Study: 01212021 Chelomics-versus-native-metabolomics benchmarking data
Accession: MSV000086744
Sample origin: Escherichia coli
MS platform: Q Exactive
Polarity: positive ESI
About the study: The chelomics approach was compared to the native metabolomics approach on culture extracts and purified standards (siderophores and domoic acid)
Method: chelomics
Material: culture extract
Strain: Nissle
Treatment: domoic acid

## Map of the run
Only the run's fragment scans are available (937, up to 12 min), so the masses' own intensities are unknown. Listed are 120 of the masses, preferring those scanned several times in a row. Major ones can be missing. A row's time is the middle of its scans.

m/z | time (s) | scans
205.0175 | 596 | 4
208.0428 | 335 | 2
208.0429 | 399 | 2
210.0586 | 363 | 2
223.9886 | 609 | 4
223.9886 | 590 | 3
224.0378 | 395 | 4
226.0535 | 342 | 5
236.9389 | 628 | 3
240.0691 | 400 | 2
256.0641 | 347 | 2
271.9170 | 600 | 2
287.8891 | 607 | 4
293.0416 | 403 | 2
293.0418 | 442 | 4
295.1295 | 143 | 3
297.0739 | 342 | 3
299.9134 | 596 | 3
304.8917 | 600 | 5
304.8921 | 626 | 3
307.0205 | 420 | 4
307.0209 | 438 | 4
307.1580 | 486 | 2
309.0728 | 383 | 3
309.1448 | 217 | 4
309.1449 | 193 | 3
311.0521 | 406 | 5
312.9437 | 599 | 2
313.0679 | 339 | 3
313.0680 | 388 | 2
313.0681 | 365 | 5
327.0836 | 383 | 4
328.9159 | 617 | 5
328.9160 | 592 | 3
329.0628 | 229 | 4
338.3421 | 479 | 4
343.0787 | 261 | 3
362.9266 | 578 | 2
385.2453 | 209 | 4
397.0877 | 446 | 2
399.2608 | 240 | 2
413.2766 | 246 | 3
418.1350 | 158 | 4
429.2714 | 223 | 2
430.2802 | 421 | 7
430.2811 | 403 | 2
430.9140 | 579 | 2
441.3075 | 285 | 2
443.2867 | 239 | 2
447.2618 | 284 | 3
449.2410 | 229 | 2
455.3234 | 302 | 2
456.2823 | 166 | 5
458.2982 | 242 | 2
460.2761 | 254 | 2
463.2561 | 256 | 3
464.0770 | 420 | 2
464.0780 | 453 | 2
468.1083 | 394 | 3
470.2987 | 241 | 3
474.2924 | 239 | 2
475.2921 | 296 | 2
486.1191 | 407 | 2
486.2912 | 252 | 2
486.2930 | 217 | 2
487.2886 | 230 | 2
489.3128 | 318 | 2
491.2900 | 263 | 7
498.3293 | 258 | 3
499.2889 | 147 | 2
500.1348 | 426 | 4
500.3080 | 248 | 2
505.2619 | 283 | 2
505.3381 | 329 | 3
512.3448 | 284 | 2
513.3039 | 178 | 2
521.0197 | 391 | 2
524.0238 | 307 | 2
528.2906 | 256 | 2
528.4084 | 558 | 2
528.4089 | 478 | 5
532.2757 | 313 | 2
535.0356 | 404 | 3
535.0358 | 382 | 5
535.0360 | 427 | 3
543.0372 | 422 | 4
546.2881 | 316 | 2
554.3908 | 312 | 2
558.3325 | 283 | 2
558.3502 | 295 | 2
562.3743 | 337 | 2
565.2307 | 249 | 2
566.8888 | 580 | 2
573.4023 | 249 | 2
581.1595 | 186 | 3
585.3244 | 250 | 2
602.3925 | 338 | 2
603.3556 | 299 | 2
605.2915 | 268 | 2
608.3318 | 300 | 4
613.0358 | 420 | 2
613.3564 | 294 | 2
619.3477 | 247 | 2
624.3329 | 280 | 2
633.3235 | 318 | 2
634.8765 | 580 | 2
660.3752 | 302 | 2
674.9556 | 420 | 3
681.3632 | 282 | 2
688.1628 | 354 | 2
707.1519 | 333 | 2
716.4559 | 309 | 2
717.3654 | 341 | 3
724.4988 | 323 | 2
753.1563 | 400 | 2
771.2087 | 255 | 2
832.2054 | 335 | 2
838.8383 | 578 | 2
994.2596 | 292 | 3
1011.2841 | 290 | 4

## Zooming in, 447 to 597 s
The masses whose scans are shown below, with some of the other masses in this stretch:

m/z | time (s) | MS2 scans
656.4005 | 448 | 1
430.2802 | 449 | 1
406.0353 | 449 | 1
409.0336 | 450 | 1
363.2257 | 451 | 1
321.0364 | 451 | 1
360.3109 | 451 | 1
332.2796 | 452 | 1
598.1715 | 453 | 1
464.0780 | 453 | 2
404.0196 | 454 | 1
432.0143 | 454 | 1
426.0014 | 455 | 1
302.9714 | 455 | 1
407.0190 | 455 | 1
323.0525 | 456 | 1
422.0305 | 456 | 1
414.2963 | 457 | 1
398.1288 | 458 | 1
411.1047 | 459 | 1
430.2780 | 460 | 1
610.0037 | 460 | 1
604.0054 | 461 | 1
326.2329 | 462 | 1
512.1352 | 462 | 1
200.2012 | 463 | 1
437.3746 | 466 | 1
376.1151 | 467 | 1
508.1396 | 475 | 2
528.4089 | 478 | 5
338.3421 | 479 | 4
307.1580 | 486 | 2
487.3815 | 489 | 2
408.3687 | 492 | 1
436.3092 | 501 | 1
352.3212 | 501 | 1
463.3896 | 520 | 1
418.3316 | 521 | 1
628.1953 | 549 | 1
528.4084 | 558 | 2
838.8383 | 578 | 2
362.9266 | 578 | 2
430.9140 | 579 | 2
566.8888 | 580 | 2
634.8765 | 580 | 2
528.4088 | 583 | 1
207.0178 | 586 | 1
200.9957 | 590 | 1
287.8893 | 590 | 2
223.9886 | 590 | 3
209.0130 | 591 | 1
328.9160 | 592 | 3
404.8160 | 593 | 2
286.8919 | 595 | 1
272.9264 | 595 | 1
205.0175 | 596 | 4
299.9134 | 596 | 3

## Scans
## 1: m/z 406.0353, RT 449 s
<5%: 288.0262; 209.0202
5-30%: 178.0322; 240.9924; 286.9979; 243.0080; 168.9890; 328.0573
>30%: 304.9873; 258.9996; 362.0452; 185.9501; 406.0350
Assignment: Likely formula C17H15N3O3S3 ([M+H]+, ion C17H16N3O3S3+). Estimated probability 0.74.
Ranked candidates for C17H15N3O3S3 [M+H]+: 0.22 CC1(C(=O)O)CSC(c2csc(C3CSC(c4ccccc4O)=N3)n2)=N1 (in silico); 0.78 something else
Peak assignments: 406.0350 C17H16N3O3S3+ (precursor); 362.0452 C16H16N3OS3+; 328.0573 C16H14N3OS2+; 304.9873 C13H9N2OS3+; 288.0262 C13H10N3OS2+; 286.9979 C10H11N2O2S3+; 258.9996 C12H7N2OS2+; 243.0080 C9H11N2S3+; 240.9924 C9H9N2S3+; 178.0322 C9H8NOS+; 168.9890 C6H5N2S2+

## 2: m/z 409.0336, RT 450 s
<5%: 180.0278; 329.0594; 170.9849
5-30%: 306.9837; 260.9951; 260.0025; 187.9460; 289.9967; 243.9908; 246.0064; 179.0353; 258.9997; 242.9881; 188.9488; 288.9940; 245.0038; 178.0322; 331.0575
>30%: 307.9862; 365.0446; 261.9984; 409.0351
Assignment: Likely iron adduct ion: FeC9H23NO11S+. Estimated probability 0.64.

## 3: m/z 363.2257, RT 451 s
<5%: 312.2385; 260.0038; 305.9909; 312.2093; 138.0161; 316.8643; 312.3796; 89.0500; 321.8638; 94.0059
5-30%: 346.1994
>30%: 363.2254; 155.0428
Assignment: Likely formula C18H32N2O4 ([M+Na]+, ion C18H32N2NaO4+). Another ion of the same compound would help confirm this. Estimated probability 0.86.
Peak assignments: 363.2254 C18H32N2NaO4+ (precursor); 346.1994 C18H29NNaO4+; 155.0428 C4H8N2NaO3+; 138.0161 C4H5NNaO3+

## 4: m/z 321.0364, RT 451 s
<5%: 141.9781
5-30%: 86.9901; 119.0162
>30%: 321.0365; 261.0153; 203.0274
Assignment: Tentatively COC(=O)C1CSC(c2csc(-c3ccccc3O)n2)=N1 (C14H12N2O3S2, [M+H]+). Estimated probability 0.51.
Ranked candidates for C14H12N2O3S2 [M+H]+: 0.51 COC(=O)C1CSC(c2csc(-c3ccccc3O)n2)=N1; 0.05 COC(=O)C1CSC(C=Cc2nc3ccc(O)cc3s2)=N1; 0.44 something else
Peak assignments: 321.0365 C14H13N2O3S2+ (precursor); 261.0153 C12H9N2OS2+; 203.0274 C10H7N2OS+; 141.9781 C5H4NS2+; 119.0162 C4H7O2S+; 86.9901 C3H3OS+

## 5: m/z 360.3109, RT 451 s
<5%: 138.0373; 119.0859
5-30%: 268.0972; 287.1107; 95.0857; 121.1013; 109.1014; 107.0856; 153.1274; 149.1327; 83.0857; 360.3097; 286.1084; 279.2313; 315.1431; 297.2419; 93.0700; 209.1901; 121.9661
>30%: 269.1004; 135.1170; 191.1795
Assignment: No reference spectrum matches. Formula: undetermined. By mass alone: 153.1274 C10H17O+, 149.1327 C11H17+, 135.1170 C10H15+, 121.1013 C9H13+, 109.1014 C8H13+, 107.0856 C8H11+, 95.0857 C7H11+, 93.0700 C7H9+, 83.0857 C6H11+.

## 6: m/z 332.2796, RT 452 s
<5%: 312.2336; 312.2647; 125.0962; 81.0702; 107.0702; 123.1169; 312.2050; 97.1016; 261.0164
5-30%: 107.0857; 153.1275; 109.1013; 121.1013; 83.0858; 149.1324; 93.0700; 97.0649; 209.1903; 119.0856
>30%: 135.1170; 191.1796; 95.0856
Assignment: Likely formula C18H34O4 ([M+NH4]+, ion C18H38NO4+). Estimated probability 0.89.
Ranked candidates for C18H34O4 [M+NH4]+: 0.29 CC(C)CC(C)(C#CC(C)(CC(C)C)OCCO)OCCO; 0.71 something else
Peak assignments: 153.1275 C10H17O+; 149.1324 C11H17+; 135.1170 C10H15+; 125.0962 C8H13O+; 121.1013 C9H13+; 119.0856 C9H11+; 109.1013 C8H13+; 107.0857 C8H11+; 97.0649 C6H9O+; 95.0856 C7H11+; 93.0700 C7H9+; 83.0858 C6H11+

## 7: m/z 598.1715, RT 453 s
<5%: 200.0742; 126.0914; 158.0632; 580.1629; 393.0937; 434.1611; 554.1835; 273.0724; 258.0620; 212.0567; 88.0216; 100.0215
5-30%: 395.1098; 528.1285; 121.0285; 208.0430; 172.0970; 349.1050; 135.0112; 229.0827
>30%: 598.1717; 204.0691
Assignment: Ion formula probably C26H36N3O7S3+. Estimated probability 0.64.
Peak assignments: 598.1717 C26H36N3O7S3+ (precursor); 580.1629 C26H34N3O6S3+; 554.1835 C25H36N3O5S3+; 528.1285 C22H30N3O6S3+; 434.1611 C18H32N3O3S3+; 395.1098 C18H23N2O4S2+; 393.0937 C18H21N2O4S2+; 349.1050 C17H21N2O2S2+; 212.0567 C10H14NS2+; 208.0430 C10H10NO2S+; 204.0691 C8H14NO3S+; 200.0742 C9H14NO2S+; 172.0970 C8H14NO3+; 158.0632 C7H12NOS+; 135.0112 C4H7O3S+; 126.0914 C7H12NO+; 121.0285 C7H5O2+; 100.0215 C4H6NS+; 88.0216 C3H6NS+

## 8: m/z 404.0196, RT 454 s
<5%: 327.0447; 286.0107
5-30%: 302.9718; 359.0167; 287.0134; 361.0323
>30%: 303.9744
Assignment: Ion formula probably C17H14N3O3S3+. A better scan would help confirm this.

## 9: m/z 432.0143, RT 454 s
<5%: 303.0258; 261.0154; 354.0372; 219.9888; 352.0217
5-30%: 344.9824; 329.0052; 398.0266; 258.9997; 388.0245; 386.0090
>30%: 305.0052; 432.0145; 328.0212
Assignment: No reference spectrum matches. Tentative formulas, best first: C17H10N3O9S+ 0.69. Under C17H10N3O9S+: assigned product ions: 388.0245 C16H10N3O7S+, 303.0258 C13H7N2O7+. Mass differences fit H2S to 398.0266.

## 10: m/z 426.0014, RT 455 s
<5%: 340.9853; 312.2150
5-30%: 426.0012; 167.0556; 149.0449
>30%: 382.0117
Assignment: Ion formula probably C17H13N3NaO3S3+. Another ion of the same compound would help confirm this. Estimated probability 0.71.
Peak assignments: 426.0012 C17H13N3NaO3S3+ (precursor); 382.0117 C16H13N3NaOS3+

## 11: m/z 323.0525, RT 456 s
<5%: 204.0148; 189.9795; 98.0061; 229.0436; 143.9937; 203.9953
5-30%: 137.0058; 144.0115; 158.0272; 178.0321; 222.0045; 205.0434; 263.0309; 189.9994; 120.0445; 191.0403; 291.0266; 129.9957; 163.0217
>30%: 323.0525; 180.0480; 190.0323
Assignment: Likely formula C14H14N2O3S2 ([M+H]+, ion C14H15N2O3S2+). Estimated probability 0.88.
Peak assignments: 323.0525 C14H15N2O3S2+ (precursor); 291.0266 C13H11N2O2S2+; 263.0309 C12H11N2OS2+; 229.0436 C12H9N2OS+; 222.0045 C10H8NOS2+; 205.0434 C10H9N2OS+; 204.0148 C7H10NO2S2+; 190.0323 C10H8NOS+; 189.9994 C6H8NO2S2+; 180.0480 C9H10NOS+; 178.0321 C9H8NOS+; 163.0217 C9H7OS+; 158.0272 C6H8NO2S+; 144.0115 C5H6NO2S+; 143.9937 C5H6NS2+; 137.0058 C7H5OS+; 129.9957 C4H4NO2S+; 120.0445 C7H6NO+; 98.0061 C4H4NS+

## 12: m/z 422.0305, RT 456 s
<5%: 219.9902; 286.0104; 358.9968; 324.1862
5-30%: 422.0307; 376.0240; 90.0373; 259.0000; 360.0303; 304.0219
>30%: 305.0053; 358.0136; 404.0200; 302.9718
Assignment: Ion formula probably C17H16N3O4S3+. Estimated probability 0.69.
Peak assignments: 422.0307 C17H16N3O4S3+ (precursor); 404.0200 C17H14N3O3S3+; 376.0240 C16H14N3O2S3+; 360.0303 C16H14N3OS3+; 358.0136 C16H12N3OS3+; 305.0053 C13H9N2O3S2+; 304.0219 C13H10N3O2S2+; 302.9718 C13H7N2OS3+; 259.0000 C12H7N2OS2+; 90.0373 C3H8NS+

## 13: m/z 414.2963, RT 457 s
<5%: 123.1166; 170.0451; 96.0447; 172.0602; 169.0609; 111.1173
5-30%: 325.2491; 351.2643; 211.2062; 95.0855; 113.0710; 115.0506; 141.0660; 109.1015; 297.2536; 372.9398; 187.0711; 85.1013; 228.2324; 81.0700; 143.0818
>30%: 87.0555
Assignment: Likely formula C21H39N3O5 ([M+H]+, ion C21H40N3O5+). Estimated probability 0.82.
Peak assignments: 351.2643 C20H35N2O3+; 325.2491 C18H33N2O3+; 297.2536 C17H33N2O2+; 228.2324 C14H30NO+; 211.2062 C14H27O+; 187.0711 C7H11N2O4+; 170.0451 C7H8NO4+; 143.0818 C6H11N2O2+; 141.0660 C6H9N2O2+; 123.1166 C9H15+; 115.0506 C4H7N2O2+; 113.0710 C5H9N2O+; 109.1015 C8H13+; 96.0447 C5H6NO+; 95.0855 C7H11+; 87.0555 C3H7N2O+; 85.1013 C6H13+; 81.0700 C6H9+

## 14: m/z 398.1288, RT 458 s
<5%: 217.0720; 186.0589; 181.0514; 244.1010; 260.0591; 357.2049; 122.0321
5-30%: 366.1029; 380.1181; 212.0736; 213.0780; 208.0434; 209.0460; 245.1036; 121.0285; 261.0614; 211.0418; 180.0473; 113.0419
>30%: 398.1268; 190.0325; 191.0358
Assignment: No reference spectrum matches. Formula: undetermined. Mass differences fit H2O to 380.1181, CH4O to 366.1029.

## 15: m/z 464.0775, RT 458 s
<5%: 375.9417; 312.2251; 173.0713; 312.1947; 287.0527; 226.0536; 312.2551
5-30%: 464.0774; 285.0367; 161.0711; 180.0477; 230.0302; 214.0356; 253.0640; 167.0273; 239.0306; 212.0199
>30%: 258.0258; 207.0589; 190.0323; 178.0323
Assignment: Likely formula C20H21N3O4S3 ([M+H]+, ion C20H22N3O4S3+). Estimated probability 0.82.
Peak assignments: 464.0774 C20H22N3O4S3+ (precursor); 258.0258 C10H12NO3S2+; 253.0640 C11H13N2O3S+; 239.0306 C10H11N2OS2+; 230.0302 C9H12NO2S2+; 214.0356 C9H12NOS2+; 212.0199 C9H10NOS2+; 207.0589 C10H11N2OS+; 190.0323 C10H8NOS+; 180.0477 C9H10NOS+; 178.0323 C9H8NOS+; 167.0273 C7H7N2OS+; 161.0711 C9H9N2O+

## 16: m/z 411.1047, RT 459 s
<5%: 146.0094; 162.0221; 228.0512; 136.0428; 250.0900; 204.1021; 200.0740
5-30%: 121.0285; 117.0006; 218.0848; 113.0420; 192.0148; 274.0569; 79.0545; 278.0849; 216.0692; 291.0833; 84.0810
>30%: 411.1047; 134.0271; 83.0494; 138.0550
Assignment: Ion formula probably C18H23N2O5S2+. Estimated probability 0.59.
Peak assignments: 411.1047 C18H23N2O5S2+ (precursor); 291.0833 C11H19N2O3S2+; 278.0849 C14H16NO3S+; 274.0569 C11H16NO3S2+; 250.0900 C13H16NO2S+; 228.0512 C10H14NOS2+; 218.0848 C9H16NO3S+; 216.0692 C9H14NO3S+; 204.1021 C12H14NO2+; 200.0740 C9H14NO2S+; 192.0148 C6H10NO2S2+; 162.0221 C5H8NO3S+; 138.0550 C7H8NO2+; 136.0428 C4H10NO2S+; 134.0271 C4H8NO2S+; 121.0285 C7H5O2+; 117.0006 C4H5O2S+; 113.0420 C6H9S+; 84.0810 C5H10N+; 83.0494 C5H7O+; 79.0545 C6H7+

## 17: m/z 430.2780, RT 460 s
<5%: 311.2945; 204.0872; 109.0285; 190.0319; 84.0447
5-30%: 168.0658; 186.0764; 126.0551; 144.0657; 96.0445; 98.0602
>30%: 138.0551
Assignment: Ion formula C22H40NO7+; adduct and structure open. Estimated probability 0.99. Likely class: Organooxygen compounds.
Ranked candidates for C22H41NO8 [M+H-H2O]+: 0.09 CCCCCCCCCCCC(O)CC(=O)OC1C(O)C(CO)OC(O)C1NC(C)=O; 0.91 something else
Peak assignments: 311.2945 C20H39O2+; 186.0764 C8H12NO4+; 168.0658 C8H10NO3+; 144.0657 C6H10NO3+; 138.0551 C7H8NO2+; 126.0551 C6H8NO2+; 98.0602 C5H8NO+; 96.0445 C5H6NO+

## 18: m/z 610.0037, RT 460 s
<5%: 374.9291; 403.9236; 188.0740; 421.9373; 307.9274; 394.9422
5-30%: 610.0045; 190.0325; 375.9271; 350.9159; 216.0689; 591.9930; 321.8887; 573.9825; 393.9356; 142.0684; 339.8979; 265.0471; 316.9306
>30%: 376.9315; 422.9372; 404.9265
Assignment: Likely inorganic or metal-containing ion. Estimated probability 0.80.

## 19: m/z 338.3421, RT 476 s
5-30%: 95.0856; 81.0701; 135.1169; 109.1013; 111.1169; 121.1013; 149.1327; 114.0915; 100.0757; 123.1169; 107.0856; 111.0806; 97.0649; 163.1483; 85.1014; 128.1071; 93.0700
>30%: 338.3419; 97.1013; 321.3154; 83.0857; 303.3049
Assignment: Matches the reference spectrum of FA 22:1 amide: C22H43NO, ion [M+H]+.
Peak assignments: 338.3419 C22H44NO+ (precursor); 321.3154 C22H41O+; 303.3049 C22H39+; 163.1483 C12H19+; 149.1327 C11H17+; 135.1169 C10H15+; 128.1071 C7H14NO+; 123.1169 C9H15+; 121.1013 C9H13+; 114.0915 C6H12NO+; 111.1169 C8H15+; 111.0806 C7H11O+; 109.1013 C8H13+; 107.0856 C8H11+; 100.0757 C5H10NO+; 97.1013 C7H13+; 97.0649 C6H9O+; 95.0856 C7H11+; 93.0700 C7H9+; 85.1014 C6H13+; 83.0857 C6H11+; 81.0701 C6H9+

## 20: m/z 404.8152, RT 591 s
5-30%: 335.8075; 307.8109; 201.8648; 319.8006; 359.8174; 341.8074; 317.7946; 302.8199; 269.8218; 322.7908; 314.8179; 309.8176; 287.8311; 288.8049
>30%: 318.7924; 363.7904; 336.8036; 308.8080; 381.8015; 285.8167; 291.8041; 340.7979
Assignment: Likely inorganic or metal-containing ion. Estimated probability 0.80.

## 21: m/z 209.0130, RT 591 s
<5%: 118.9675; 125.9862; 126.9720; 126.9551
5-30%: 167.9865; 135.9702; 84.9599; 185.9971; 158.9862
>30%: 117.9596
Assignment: Likely inorganic or metal-containing ion. Estimated probability 0.80.

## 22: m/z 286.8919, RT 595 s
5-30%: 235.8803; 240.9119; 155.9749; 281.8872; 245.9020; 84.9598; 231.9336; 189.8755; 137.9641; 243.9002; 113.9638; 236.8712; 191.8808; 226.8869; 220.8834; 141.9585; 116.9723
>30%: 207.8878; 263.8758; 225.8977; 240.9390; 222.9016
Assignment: Likely inorganic or metal-containing ion. Estimated probability 0.65.

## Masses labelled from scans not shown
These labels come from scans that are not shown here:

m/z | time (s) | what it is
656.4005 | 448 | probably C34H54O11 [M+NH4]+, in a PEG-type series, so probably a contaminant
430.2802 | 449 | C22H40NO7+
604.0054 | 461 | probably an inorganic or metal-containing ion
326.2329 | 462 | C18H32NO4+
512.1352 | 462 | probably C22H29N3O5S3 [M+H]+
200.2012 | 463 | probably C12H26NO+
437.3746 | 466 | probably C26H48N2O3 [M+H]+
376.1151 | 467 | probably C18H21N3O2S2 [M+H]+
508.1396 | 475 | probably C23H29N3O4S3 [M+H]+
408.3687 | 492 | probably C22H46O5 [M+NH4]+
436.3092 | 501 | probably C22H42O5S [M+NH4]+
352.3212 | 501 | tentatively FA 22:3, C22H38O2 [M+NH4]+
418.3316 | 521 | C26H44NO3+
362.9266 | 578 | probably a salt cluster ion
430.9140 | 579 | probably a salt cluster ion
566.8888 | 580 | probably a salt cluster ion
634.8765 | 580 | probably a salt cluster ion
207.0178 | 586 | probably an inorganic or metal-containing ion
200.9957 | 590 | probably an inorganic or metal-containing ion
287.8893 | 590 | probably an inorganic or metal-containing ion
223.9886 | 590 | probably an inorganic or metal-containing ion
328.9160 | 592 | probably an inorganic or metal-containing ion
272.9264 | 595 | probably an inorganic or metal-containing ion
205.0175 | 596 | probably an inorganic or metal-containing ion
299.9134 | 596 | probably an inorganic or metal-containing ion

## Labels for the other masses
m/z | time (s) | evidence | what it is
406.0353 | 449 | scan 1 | probably C17H15N3O3S3 [M+H]+
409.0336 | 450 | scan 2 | probably an iron adduct ion
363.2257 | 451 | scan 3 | probably C18H32N2O4 [M+Na]+
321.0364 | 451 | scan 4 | tentatively COC(=O)C1CSC(c2csc(-c3ccccc3O)n2)=N1, C14H12N2O3S2 [M+H]+
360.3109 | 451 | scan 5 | unknown
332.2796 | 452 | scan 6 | probably C18H34O4 [M+NH4]+
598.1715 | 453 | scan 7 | tentatively C26H36N3O7S3+
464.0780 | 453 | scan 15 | probably C20H21N3O4S3 [M+H]+
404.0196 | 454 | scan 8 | tentatively C17H14N3O3S3+
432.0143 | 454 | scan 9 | unknown
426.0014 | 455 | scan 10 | tentatively C17H13N3NaO3S3+
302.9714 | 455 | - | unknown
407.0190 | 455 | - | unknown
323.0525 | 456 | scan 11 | probably C14H14N2O3S2 [M+H]+
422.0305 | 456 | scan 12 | tentatively C17H16N3O4S3+
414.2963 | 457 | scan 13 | probably C21H39N3O5 [M+H]+
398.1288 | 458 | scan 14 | unknown
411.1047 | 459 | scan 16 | tentatively C18H23N2O5S2+
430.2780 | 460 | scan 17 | C22H40NO7+
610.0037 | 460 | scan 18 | probably an inorganic or metal-containing ion
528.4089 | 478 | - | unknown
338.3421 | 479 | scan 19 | putatively FA 22:1 amide, C22H43NO [M+H]+, usually a lab contaminant
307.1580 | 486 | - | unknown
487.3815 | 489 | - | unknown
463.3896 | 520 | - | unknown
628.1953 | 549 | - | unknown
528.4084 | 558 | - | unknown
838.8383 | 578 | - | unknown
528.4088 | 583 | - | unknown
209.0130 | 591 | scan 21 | probably an inorganic or metal-containing ion
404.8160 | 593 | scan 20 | probably an inorganic or metal-containing ion
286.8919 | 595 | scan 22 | probably an inorganic or metal-containing ion